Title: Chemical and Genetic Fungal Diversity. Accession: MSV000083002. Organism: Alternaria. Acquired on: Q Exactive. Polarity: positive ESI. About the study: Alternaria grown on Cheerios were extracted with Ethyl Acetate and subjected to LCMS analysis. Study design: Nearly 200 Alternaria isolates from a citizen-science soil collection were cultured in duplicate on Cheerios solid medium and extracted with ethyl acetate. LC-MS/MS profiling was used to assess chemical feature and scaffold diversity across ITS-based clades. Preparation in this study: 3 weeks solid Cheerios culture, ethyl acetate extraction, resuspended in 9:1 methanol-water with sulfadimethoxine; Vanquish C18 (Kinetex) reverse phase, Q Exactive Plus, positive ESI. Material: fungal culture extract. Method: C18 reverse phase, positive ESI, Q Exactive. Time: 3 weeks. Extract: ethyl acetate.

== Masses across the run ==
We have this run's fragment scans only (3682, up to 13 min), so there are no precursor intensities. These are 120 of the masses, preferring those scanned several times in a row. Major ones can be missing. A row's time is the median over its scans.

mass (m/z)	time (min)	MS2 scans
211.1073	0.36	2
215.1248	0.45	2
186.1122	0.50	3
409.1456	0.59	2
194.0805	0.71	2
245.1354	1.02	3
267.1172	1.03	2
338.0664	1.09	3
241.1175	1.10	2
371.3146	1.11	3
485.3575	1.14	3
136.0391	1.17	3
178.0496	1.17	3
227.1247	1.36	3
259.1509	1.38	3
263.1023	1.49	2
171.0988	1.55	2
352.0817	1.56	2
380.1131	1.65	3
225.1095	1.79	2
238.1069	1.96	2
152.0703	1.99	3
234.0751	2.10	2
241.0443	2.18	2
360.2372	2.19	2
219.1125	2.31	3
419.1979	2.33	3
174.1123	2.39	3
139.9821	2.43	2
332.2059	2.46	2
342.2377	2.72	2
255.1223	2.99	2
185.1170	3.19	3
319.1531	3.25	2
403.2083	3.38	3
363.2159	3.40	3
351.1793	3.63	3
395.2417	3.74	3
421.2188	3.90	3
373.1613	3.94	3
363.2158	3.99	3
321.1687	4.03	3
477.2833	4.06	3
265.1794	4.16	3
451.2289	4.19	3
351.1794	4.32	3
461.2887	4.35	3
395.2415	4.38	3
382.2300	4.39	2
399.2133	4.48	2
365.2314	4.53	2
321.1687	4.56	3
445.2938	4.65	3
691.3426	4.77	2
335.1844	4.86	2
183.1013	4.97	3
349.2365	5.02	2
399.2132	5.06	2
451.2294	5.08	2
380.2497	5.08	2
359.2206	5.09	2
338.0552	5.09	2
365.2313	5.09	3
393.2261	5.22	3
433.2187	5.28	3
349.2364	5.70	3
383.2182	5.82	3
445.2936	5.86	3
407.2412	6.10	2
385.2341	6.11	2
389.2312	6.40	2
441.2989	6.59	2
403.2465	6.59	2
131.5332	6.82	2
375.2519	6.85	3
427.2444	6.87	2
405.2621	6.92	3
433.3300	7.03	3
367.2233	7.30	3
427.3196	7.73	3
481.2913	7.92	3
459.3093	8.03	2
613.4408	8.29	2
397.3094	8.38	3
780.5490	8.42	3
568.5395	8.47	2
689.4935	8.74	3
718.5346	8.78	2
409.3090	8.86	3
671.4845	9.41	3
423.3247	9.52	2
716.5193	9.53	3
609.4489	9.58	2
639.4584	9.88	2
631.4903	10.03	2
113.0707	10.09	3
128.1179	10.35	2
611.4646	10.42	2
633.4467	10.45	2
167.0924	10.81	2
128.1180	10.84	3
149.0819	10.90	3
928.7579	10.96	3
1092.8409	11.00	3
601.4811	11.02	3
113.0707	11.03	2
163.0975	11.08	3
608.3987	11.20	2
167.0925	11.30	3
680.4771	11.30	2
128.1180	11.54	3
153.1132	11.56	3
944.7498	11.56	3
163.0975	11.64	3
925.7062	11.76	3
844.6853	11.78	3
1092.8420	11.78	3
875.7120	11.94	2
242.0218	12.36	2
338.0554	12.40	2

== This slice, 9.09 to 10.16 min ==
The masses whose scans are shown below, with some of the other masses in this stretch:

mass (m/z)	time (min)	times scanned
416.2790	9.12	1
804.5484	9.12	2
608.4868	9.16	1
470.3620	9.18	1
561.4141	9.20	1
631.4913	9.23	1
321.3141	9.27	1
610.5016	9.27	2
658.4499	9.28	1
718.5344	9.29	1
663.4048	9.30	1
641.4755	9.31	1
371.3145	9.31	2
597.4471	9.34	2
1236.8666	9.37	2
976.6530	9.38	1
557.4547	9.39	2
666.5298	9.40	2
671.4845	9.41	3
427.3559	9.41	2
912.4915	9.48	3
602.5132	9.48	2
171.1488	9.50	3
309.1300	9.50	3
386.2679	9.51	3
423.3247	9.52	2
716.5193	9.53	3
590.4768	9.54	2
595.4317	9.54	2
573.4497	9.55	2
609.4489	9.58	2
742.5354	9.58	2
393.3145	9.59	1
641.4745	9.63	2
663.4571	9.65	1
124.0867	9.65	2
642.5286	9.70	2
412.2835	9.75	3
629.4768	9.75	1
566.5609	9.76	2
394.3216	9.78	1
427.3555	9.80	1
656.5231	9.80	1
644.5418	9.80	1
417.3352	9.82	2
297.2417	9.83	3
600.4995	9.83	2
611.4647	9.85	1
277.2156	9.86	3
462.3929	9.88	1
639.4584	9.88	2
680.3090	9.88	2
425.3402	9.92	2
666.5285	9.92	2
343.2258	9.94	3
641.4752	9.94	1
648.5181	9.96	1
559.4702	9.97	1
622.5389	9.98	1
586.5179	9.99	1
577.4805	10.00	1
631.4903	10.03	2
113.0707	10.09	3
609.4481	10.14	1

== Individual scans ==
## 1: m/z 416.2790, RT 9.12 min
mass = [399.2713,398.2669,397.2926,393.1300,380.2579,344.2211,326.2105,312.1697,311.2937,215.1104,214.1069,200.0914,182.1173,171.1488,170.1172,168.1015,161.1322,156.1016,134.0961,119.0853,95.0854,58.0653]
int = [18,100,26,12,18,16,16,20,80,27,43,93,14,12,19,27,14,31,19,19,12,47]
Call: C25H38NO4+; most likely C25H37NO4 as [M+H]+. No structure assigned.
Chance of each structure for C25H37NO4 [M+H]+:
CC1CC(C)C2C(C=CC(C3(C)OC3C)C2C(=O)C2=C(O)C(C(C)C)N(C)C2=O)C1, p=21%
something else, p=79%
Peak formulas, by exact mass:
58.0653 = C3H8N+
95.0854 = C7H11+
119.0853 = C9H11+
134.0961 = C9H12N+
156.1016 = C8H14NO2+
161.1322 = C12H17+
168.1015 = C9H14NO2+
170.1172 = C9H16NO2+
182.1173 = C10H16NO2+
200.0914 = C9H14NO4+
214.1069 = C10H16NO4+
326.2105 = C21H28NO2+
344.2211 = C21H30NO3+
380.2579 = C25H34NO2+
398.2669 = C25H36NO3+

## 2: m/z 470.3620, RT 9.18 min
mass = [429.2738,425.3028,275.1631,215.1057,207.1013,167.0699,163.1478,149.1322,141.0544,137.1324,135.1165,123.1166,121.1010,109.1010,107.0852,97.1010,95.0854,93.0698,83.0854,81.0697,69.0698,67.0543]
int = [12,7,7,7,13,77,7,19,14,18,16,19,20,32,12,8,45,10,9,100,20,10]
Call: The ion is C30H48NO3+.
Peak formulas, by exact mass:
67.0543 = C5H7+
69.0698 = C5H9+
81.0697 = C6H9+
83.0854 = C6H11+
93.0698 = C7H9+
95.0854 = C7H11+
97.1010 = C7H13+
107.0852 = C8H11+
109.1010 = C8H13+
123.1166 = C9H15+
135.1165 = C10H15+
137.1324 = C10H17+
141.0544 = C7H9O3+
149.1322 = C11H17+
163.1478 = C12H19+
167.0699 = C9H11O3+
207.1013 = C12H15O3+
215.1057 = C14H15O2+
275.1631 = C17H23O3+
425.3028 = C28H41O3+

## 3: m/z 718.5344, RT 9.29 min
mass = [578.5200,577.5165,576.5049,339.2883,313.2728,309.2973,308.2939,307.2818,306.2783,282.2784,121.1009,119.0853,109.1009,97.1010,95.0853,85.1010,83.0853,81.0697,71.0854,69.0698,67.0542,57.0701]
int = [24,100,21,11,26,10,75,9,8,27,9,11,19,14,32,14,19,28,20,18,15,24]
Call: PE 34:1, C39H76NO8P, [M+H]+; phosphatidylethanolamine by its class-specific fragments.
Peak formulas, by exact mass:
57.0701 = C4H9+
67.0542 = C5H7+
69.0698 = C5H9+
71.0854 = C5H11+
81.0697 = C6H9+
83.0853 = C6H11+
85.1010 = C6H13+
95.0853 = C7H11+
97.1010 = C7H13+
109.1009 = C8H13+
119.0853 = C9H11+
282.2784 = C18H36NO+
306.2783 = C20H36NO+
308.2939 = C20H38NO+
313.2728 = C19H37O3+
339.2883 = C21H39O3+
577.5165 = C37H69O4+

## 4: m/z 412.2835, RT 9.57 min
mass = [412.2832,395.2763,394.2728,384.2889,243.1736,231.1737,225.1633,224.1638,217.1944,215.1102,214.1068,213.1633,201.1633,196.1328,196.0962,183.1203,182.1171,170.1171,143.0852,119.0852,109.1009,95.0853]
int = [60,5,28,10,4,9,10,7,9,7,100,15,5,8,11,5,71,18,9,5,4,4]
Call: The ion is C26H38NO3+.
Peak formulas, by exact mass:
95.0853 = C7H11+
109.1009 = C8H13+
119.0852 = C9H11+
143.0852 = C11H11+
170.1171 = C9H16NO2+
182.1171 = C10H16NO2+
196.0962 = C10H14NO3+
196.1328 = C11H18NO2+
201.1633 = C15H21+
213.1633 = C16H21+
217.1944 = C16H25+
224.1638 = C13H22NO2+
225.1633 = C17H21+
231.1737 = C16H23O+
243.1736 = C17H23O+
384.2889 = C25H38NO2+
394.2728 = C26H36NO2+
412.2832 = C26H38NO3+ (precursor)

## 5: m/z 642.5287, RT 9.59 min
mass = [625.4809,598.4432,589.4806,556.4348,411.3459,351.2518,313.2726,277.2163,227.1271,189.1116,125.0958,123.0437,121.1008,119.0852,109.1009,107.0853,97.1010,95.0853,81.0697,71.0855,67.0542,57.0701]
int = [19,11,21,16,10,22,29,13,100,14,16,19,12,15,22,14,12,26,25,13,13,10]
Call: C37H72NO7+; most likely C37H68O7 as [M+NH4]+. No structure assigned.
Peak formulas, by exact mass:
57.0701 = C4H9+
67.0542 = C5H7+
71.0855 = C5H11+
81.0697 = C6H9+
95.0853 = C7H11+
97.1010 = C7H13+
107.0853 = C8H11+
109.1009 = C8H13+
119.0852 = C9H11+
123.0437 = C7H7O2+
125.0958 = C8H13O+
189.1116 = C9H17O4+
227.1271 = C12H19O4+
277.2163 = C18H29O2+
313.2726 = C19H37O3+
351.2518 = C21H35O4+
411.3459 = C25H47O4+
589.4806 = C37H65O5+

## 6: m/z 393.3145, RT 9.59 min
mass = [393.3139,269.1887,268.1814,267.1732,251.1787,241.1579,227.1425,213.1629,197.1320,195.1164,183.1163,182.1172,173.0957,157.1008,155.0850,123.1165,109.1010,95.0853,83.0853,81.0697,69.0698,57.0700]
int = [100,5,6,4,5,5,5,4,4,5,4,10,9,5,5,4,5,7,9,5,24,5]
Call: C28H41O+; most likely C28H40O as [M+H]+. No structure assigned.
Chance of each structure for C28H40O [M+H]+:
Ergosta-4,6,8(14),22-tetraen-3-one, CC(C)C(C)C=CC(C)C1CCC2=C3C=CC4=CC(=O)CCC4(C)C3CCC21C, p=39%
something else, p=61%
Peak formulas, by exact mass:
57.0700 = C4H9+
69.0698 = C5H9+
81.0697 = C6H9+
83.0853 = C6H11+
95.0853 = C7H11+
109.1010 = C8H13+
123.1165 = C9H15+
155.0850 = C12H11+
157.1008 = C12H13+
173.0957 = C12H13O+
183.1163 = C14H15+
195.1164 = C15H15+
197.1320 = C15H17+
213.1629 = C16H21+
227.1425 = C16H19O+
241.1579 = C17H21O+
251.1787 = C19H23+
267.1732 = C19H23O+
268.1814 = C19H24O+•
269.1887 = C19H25O+
393.3139 = C28H41O+ (precursor)

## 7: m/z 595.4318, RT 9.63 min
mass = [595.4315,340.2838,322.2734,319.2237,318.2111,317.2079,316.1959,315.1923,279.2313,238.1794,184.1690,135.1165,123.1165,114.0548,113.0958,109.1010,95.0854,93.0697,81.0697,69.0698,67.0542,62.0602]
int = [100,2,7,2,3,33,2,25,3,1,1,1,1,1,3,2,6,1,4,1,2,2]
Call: Ion formula probably C36H60NaO5+.
Chance of each structure for C36H60O5 [M+Na]+:
CCCCCC=CCC=CCCCCCCCC(=O)OOC(=O)C(=O)CCCCCCC=CCC=CCCCCC, p=10%
something else, p=90%
Peak formulas, by exact mass:
67.0542 = C5H7+
81.0697 = C6H9+
95.0854 = C7H11+
109.1010 = C8H13+
113.0958 = C7H13O+
123.1165 = C9H15+
279.2313 = C18H31O2+
315.1923 = C18H28NaO3+
317.2079 = C18H30NaO3+
319.2237 = C18H32NaO3+
595.4315 = C36H60NaO5+ (precursor)

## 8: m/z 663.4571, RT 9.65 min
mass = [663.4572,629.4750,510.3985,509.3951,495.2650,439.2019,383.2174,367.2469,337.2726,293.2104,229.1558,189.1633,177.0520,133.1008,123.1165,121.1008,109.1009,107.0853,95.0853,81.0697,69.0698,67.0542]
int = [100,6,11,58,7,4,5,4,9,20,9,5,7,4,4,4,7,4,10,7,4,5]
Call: Fragments with one fitting formula: 123.1165 C9H15+, 109.1009 C8H13+, 107.0853 C8H11+, 95.0853 C7H11+, 81.0697 C6H9+, 69.0698 C5H9+, 67.0542 C5H7+. Candidate ion formulas, none certain: C37H63N2O8+, score 0.23.

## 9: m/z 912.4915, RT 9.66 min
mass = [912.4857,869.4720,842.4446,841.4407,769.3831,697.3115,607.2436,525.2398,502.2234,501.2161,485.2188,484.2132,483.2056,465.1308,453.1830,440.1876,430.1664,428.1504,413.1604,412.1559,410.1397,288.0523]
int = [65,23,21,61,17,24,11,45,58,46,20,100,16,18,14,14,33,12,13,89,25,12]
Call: No annotation.

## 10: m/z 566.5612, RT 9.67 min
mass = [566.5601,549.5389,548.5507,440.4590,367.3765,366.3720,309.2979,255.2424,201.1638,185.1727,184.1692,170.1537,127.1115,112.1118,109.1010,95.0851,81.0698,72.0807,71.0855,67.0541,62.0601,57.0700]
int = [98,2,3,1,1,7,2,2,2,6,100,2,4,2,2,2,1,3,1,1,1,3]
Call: C35H72N3O2+; most likely C35H71N3O2 as [M+H]+. No structure assigned. Class: Fatty Acyls.
Chance of each structure for C35H71N3O2 [M+H]+:
CCCCCCCCCCCCCCCCCCCC(=O)NCCCCNCCCNC(=O)CCCCCCC (in silico), p=14%
something else, p=86%
Peak formulas, by exact mass:
127.1115 = C8H15O+
184.1692 = C11H22NO+
366.3720 = C24H48NO+
566.5601 = C35H72N3O2+ (precursor)

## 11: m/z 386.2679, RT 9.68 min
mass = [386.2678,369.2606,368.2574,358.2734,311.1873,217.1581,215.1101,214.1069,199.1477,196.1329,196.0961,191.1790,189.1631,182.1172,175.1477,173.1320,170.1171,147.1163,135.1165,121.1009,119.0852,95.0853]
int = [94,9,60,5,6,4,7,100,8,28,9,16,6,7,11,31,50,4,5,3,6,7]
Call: C24H36NO3+; most likely C24H35NO3 as [M+H]+. No structure assigned.
Peak formulas, by exact mass:
95.0853 = C7H11+
119.0852 = C9H11+
135.1165 = C10H15+
170.1171 = C9H16NO2+
173.1320 = C13H17+
175.1477 = C13H19+
182.1172 = C10H16NO2+
189.1631 = C14H21+
191.1790 = C14H23+
196.0961 = C10H14NO3+
196.1329 = C11H18NO2+
199.1477 = C15H19+
217.1581 = C15H21O+
358.2734 = C23H36NO2+
368.2574 = C24H34NO2+
386.2678 = C24H36NO3+ (precursor)

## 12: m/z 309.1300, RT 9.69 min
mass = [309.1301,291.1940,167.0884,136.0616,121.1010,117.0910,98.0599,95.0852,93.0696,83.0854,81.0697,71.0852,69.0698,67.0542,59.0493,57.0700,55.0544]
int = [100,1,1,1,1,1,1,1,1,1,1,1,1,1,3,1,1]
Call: C14H22NaO6+; most likely C14H22O6 as [M+Na]+. No structure assigned. This scan alone may not settle the call.
Peak formulas, by exact mass:
55.0544 = C4H7+
57.0700 = C4H9+
59.0493 = C3H7O+
67.0542 = C5H7+
69.0698 = C5H9+
71.0852 = C5H11+
81.0697 = C6H9+
83.0854 = C6H11+
93.0696 = C7H9+
95.0852 = C7H11+
117.0910 = C6H13O2+
309.1301 = C14H22NaO6+ (precursor)

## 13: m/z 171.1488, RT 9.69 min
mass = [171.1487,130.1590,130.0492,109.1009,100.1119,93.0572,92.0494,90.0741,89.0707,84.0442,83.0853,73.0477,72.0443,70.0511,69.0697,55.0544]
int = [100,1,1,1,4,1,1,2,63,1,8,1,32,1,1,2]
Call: C9H19N2O+; most likely C9H18N2O as [M+H]+. No structure assigned.
Chance of each structure for C9H18N2O [M+H]+:
3-Cyclohexyl-1,1-dimethylurea, CN(C)C(=O)NC1CCCCC1, p=28%
something else, p=72%
Peak formulas, by exact mass:
72.0443 = C3H6NO+
83.0853 = C6H11+
89.0707 = C3H9N2O+
100.1119 = C6H14N+
171.1487 = C9H19N2O+ (precursor)

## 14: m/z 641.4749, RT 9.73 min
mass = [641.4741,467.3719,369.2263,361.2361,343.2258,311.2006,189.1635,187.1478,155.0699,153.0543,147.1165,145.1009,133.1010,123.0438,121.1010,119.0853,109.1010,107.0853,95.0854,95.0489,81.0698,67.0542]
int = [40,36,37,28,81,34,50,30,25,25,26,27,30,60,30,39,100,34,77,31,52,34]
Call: Ion formula probably C40H65O6+.
Peak formulas, by exact mass:
67.0542 = C5H7+
81.0698 = C6H9+
95.0489 = C6H7O+
95.0854 = C7H11+
107.0853 = C8H11+
109.1010 = C8H13+
119.0853 = C9H11+
123.0438 = C7H7O2+
145.1009 = C11H13+
153.0543 = C8H9O3+
155.0699 = C8H11O3+
187.1478 = C14H19+
189.1635 = C14H21+
311.2006 = C21H27O2+
343.2258 = C22H31O3+
361.2361 = C22H33O4+
369.2263 = C20H33O6+
467.3719 = C28H51O5+
641.4741 = C40H65O6+ (precursor)

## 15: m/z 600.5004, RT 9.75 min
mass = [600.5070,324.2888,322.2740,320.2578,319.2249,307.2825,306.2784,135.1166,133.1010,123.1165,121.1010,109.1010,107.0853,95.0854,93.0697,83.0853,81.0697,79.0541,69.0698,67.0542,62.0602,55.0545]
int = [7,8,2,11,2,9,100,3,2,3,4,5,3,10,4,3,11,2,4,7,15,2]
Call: Fragments with one fitting formula: 95.0854 C7H11+, 81.0697 C6H9+, 67.0542 C5H7+, 62.0602 C2H8NO+. Candidate ion formulas, none certain: C35H70NO4S+, score 0.14.

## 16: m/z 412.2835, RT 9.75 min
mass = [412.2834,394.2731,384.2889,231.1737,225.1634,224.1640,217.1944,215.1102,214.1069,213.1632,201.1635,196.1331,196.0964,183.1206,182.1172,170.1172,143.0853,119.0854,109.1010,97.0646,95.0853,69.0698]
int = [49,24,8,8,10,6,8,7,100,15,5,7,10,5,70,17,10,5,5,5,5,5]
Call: The ion is C26H38NO3+.
Peak formulas, by exact mass:
69.0698 = C5H9+
95.0853 = C7H11+
97.0646 = C6H9O+
109.1010 = C8H13+
119.0854 = C9H11+
143.0853 = C11H11+
170.1172 = C9H16NO2+
182.1172 = C10H16NO2+
196.0964 = C10H14NO3+
196.1331 = C11H18NO2+
201.1635 = C15H21+
213.1632 = C16H21+
217.1944 = C16H25+
224.1640 = C13H22NO2+
225.1634 = C17H21+
231.1737 = C16H23O+
384.2889 = C25H38NO2+
394.2731 = C26H36NO2+
412.2834 = C26H38NO3+ (precursor)

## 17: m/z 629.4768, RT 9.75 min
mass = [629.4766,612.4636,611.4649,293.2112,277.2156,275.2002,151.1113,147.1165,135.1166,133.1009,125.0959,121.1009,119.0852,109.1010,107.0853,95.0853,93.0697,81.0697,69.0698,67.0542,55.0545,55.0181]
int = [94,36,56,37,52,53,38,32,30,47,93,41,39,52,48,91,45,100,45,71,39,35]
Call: The ion is C39H65O6+. This scan alone may not settle the call.
Peak formulas, by exact mass:
55.0181 = C3H3O+
55.0545 = C4H7+
67.0542 = C5H7+
69.0698 = C5H9+
81.0697 = C6H9+
93.0697 = C7H9+
95.0853 = C7H11+
107.0853 = C8H11+
109.1010 = C8H13+
119.0852 = C9H11+
125.0959 = C8H13O+
135.1166 = C10H15+
151.1113 = C10H15O+
275.2002 = C18H27O2+
277.2156 = C18H29O2+
293.2112 = C18H29O3+
611.4649 = C39H63O5+
629.4766 = C39H65O6+ (precursor)

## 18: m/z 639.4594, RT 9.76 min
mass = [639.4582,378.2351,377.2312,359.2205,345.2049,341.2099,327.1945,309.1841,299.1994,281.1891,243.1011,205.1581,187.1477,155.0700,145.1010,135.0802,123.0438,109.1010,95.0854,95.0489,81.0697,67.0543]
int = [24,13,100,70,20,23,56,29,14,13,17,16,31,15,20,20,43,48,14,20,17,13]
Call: Ion formula probably C40H63O6+. This scan alone may not settle the call.
Peak formulas, by exact mass:
67.0543 = C5H7+
81.0697 = C6H9+
95.0489 = C6H7O+
95.0854 = C7H11+
109.1010 = C8H13+
123.0438 = C7H7O2+
135.0802 = C9H11O+
145.1010 = C11H13+
155.0700 = C8H11O3+
187.1477 = C14H19+
205.1581 = C14H21O+
243.1011 = C15H15O3+
281.1891 = C20H25O+
299.1994 = C20H27O2+
309.1841 = C21H25O2+
327.1945 = C21H27O3+
341.2099 = C22H29O3+
345.2049 = C21H29O4+
359.2205 = C22H31O4+
377.2312 = C22H33O5+
639.4582 = C40H63O6+ (precursor)

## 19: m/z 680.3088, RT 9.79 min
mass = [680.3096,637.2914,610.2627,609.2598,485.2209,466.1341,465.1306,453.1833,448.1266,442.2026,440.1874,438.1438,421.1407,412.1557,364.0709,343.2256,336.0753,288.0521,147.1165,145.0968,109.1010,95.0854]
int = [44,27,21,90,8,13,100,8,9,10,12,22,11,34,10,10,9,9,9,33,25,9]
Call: Fragments with one fitting formula: 145.0968 C6H13N2O2+, 109.1010 C8H13+, 95.0854 C7H11+.

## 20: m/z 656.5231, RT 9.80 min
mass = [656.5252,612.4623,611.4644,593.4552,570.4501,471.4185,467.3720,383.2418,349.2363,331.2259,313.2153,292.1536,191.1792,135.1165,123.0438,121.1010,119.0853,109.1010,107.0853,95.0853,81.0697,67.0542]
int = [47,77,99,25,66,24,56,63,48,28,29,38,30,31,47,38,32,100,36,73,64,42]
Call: Ion formula probably C41H70NO5+. This ion alone may not settle the call.
Peak formulas, by exact mass:
67.0542 = C5H7+
81.0697 = C6H9+
95.0853 = C7H11+
107.0853 = C8H11+
109.1010 = C8H13+
119.0853 = C9H11+
123.0438 = C7H7O2+
135.1165 = C10H15+
191.1792 = C14H23+
292.1536 = C16H22NO4+
313.2153 = C21H29O2+
331.2259 = C21H31O3+
349.2363 = C21H33O4+
467.3720 = C28H51O5+
471.4185 = C32H55O2+
570.4501 = C36H60NO4+
593.4552 = C39H61O4+
611.4644 = C39H63O5+
612.4623 = C38H62NO5+
656.5252 = C41H70NO5+ (precursor)

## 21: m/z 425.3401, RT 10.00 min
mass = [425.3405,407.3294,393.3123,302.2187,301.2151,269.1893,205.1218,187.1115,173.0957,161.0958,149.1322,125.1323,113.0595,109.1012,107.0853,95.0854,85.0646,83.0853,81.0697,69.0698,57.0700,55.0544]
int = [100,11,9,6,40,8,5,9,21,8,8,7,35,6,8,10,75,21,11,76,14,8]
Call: C29H45O2+; most likely C29H44O2 as [M+H]+. No structure assigned.
Peak formulas, by exact mass:
55.0544 = C4H7+
57.0700 = C4H9+
69.0698 = C5H9+
81.0697 = C6H9+
83.0853 = C6H11+
85.0646 = C5H9O+
95.0854 = C7H11+
107.0853 = C8H11+
109.1012 = C8H13+
113.0595 = C6H9O2+
125.1323 = C9H17+
149.1322 = C11H17+
161.0958 = C11H13O+
173.0957 = C12H13O+
187.1115 = C13H15O+
205.1218 = C13H17O2+
269.1893 = C19H25O+
301.2151 = C20H29O2+
407.3294 = C29H43O+
425.3405 = C29H45O2+ (precursor)

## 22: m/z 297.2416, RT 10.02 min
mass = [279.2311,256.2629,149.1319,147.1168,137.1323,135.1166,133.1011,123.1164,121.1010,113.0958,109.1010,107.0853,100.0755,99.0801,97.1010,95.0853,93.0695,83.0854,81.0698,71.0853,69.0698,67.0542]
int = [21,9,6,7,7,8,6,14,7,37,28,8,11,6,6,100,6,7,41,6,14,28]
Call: The ion is C18H33O3+.
Peak formulas, by exact mass:
67.0542 = C5H7+
69.0698 = C5H9+
71.0853 = C5H11+
81.0698 = C6H9+
83.0854 = C6H11+
93.0695 = C7H9+
95.0853 = C7H11+
97.1010 = C7H13+
99.0801 = C6H11O+
107.0853 = C8H11+
109.1010 = C8H13+
113.0958 = C7H13O+
123.1164 = C9H15+
135.1166 = C10H15+
137.1323 = C10H17+
149.1319 = C11H17+
279.2311 = C18H31O2+

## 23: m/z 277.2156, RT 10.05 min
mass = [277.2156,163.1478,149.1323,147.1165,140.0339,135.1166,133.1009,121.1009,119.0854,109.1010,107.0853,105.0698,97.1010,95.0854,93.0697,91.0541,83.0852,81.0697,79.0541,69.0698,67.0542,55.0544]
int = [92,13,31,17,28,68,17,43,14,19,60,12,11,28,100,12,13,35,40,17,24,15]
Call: The ion is C18H29O2+.
Peak formulas, by exact mass:
55.0544 = C4H7+
67.0542 = C5H7+
69.0698 = C5H9+
79.0541 = C6H7+
81.0697 = C6H9+
83.0852 = C6H11+
91.0541 = C7H7+
93.0697 = C7H9+
95.0854 = C7H11+
97.1010 = C7H13+
105.0698 = C8H9+
107.0853 = C8H11+
109.1010 = C8H13+
119.0854 = C9H11+
135.1166 = C10H15+
149.1323 = C11H17+
163.1478 = C12H19+
277.2156 = C18H29O2+ (precursor)

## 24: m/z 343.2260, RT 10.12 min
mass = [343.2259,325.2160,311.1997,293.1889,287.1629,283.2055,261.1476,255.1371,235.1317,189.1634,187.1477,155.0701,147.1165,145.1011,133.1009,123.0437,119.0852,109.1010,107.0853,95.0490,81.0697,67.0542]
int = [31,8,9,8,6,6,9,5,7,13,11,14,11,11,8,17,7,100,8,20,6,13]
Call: The ion is C22H31O3+.
Peak formulas, by exact mass:
67.0542 = C5H7+
81.0697 = C6H9+
95.0490 = C6H7O+
107.0853 = C8H11+
109.1010 = C8H13+
119.0852 = C9H11+
123.0437 = C7H7O2+
145.1011 = C11H13+
155.0701 = C8H11O3+
187.1477 = C14H19+
189.1634 = C14H21+
235.1317 = C14H19O3+
255.1371 = C17H19O2+
261.1476 = C16H21O3+
283.2055 = C20H27O+
287.1629 = C18H23O3+
293.1889 = C21H25O+
311.1997 = C21H27O2+
325.2160 = C22H29O2+
343.2259 = C22H31O3+ (precursor)

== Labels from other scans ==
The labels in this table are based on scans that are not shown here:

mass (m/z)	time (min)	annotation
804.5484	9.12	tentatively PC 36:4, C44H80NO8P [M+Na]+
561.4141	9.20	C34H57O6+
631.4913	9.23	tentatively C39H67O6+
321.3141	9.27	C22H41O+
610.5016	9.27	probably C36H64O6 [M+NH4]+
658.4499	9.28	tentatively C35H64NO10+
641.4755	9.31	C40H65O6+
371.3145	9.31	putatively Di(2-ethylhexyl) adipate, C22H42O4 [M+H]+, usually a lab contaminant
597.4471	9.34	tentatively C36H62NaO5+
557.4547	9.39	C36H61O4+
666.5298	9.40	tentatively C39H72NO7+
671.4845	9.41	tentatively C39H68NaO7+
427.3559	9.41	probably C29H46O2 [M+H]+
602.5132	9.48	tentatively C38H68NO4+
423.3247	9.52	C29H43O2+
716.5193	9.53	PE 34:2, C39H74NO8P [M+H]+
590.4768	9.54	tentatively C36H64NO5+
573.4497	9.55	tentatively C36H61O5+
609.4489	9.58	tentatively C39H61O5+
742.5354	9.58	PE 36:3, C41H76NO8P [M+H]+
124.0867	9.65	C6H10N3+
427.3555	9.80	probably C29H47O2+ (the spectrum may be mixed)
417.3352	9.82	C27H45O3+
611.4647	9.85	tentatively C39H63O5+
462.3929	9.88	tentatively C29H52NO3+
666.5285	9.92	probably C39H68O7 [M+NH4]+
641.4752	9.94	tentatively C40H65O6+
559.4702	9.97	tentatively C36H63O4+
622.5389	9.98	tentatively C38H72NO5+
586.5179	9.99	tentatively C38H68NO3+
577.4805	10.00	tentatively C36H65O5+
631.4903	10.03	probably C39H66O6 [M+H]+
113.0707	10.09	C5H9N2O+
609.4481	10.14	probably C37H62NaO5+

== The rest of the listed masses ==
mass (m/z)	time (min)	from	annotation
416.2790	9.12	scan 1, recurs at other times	probably C25H37NO4 [M+H]+ (perhaps background, or a peak's tail)
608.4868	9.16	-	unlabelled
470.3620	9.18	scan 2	C30H48NO3+
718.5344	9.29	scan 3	PE 34:1, C39H76NO8P [M+H]+
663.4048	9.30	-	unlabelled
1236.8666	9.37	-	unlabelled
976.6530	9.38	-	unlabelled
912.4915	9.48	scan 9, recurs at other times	unlabelled (perhaps background, or a peak's tail)
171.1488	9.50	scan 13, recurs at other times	probably C9H18N2O [M+H]+ (perhaps background, or a peak's tail)
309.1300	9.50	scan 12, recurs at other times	probably C14H22O6 [M+Na]+ (perhaps background, or a peak's tail)
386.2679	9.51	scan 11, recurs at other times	probably C24H35NO3 [M+H]+ (perhaps background, or a peak's tail)
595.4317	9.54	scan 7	tentatively C36H60NaO5+
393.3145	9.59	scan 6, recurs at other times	probably C28H40O [M+H]+ (perhaps background, or a peak's tail)
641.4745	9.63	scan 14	tentatively C40H65O6+
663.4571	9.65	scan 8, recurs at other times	unlabelled (perhaps background, or a peak's tail)
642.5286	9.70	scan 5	probably C37H68O7 [M+NH4]+
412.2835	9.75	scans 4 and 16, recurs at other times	C26H38NO3+ (perhaps background, or a peak's tail)
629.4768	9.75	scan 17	probably C39H65O6+
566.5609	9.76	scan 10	probably C35H71N3O2 [M+H]+
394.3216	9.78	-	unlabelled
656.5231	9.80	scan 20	tentatively C41H70NO5+
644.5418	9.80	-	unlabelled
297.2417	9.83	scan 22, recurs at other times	C18H33O3+ (perhaps background, or a peak's tail)
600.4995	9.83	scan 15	unlabelled
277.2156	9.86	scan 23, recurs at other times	C18H29O2+ (perhaps background, or a peak's tail)
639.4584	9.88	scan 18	tentatively C40H63O6+
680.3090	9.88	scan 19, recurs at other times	unlabelled (perhaps background, or a peak's tail)
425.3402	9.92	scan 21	probably C29H44O2 [M+H]+
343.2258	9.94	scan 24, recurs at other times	C22H31O3+ (perhaps background, or a peak's tail)
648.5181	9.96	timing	probably [M+NH4]+ of the molecule that gives 631.4903 (C39H66O6)

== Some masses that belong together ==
- At 10.03 min, 2 masses probably come from one molecule, C39H66O6: 631.4903 [M+H]+ and 648.5181 [M+NH4]+.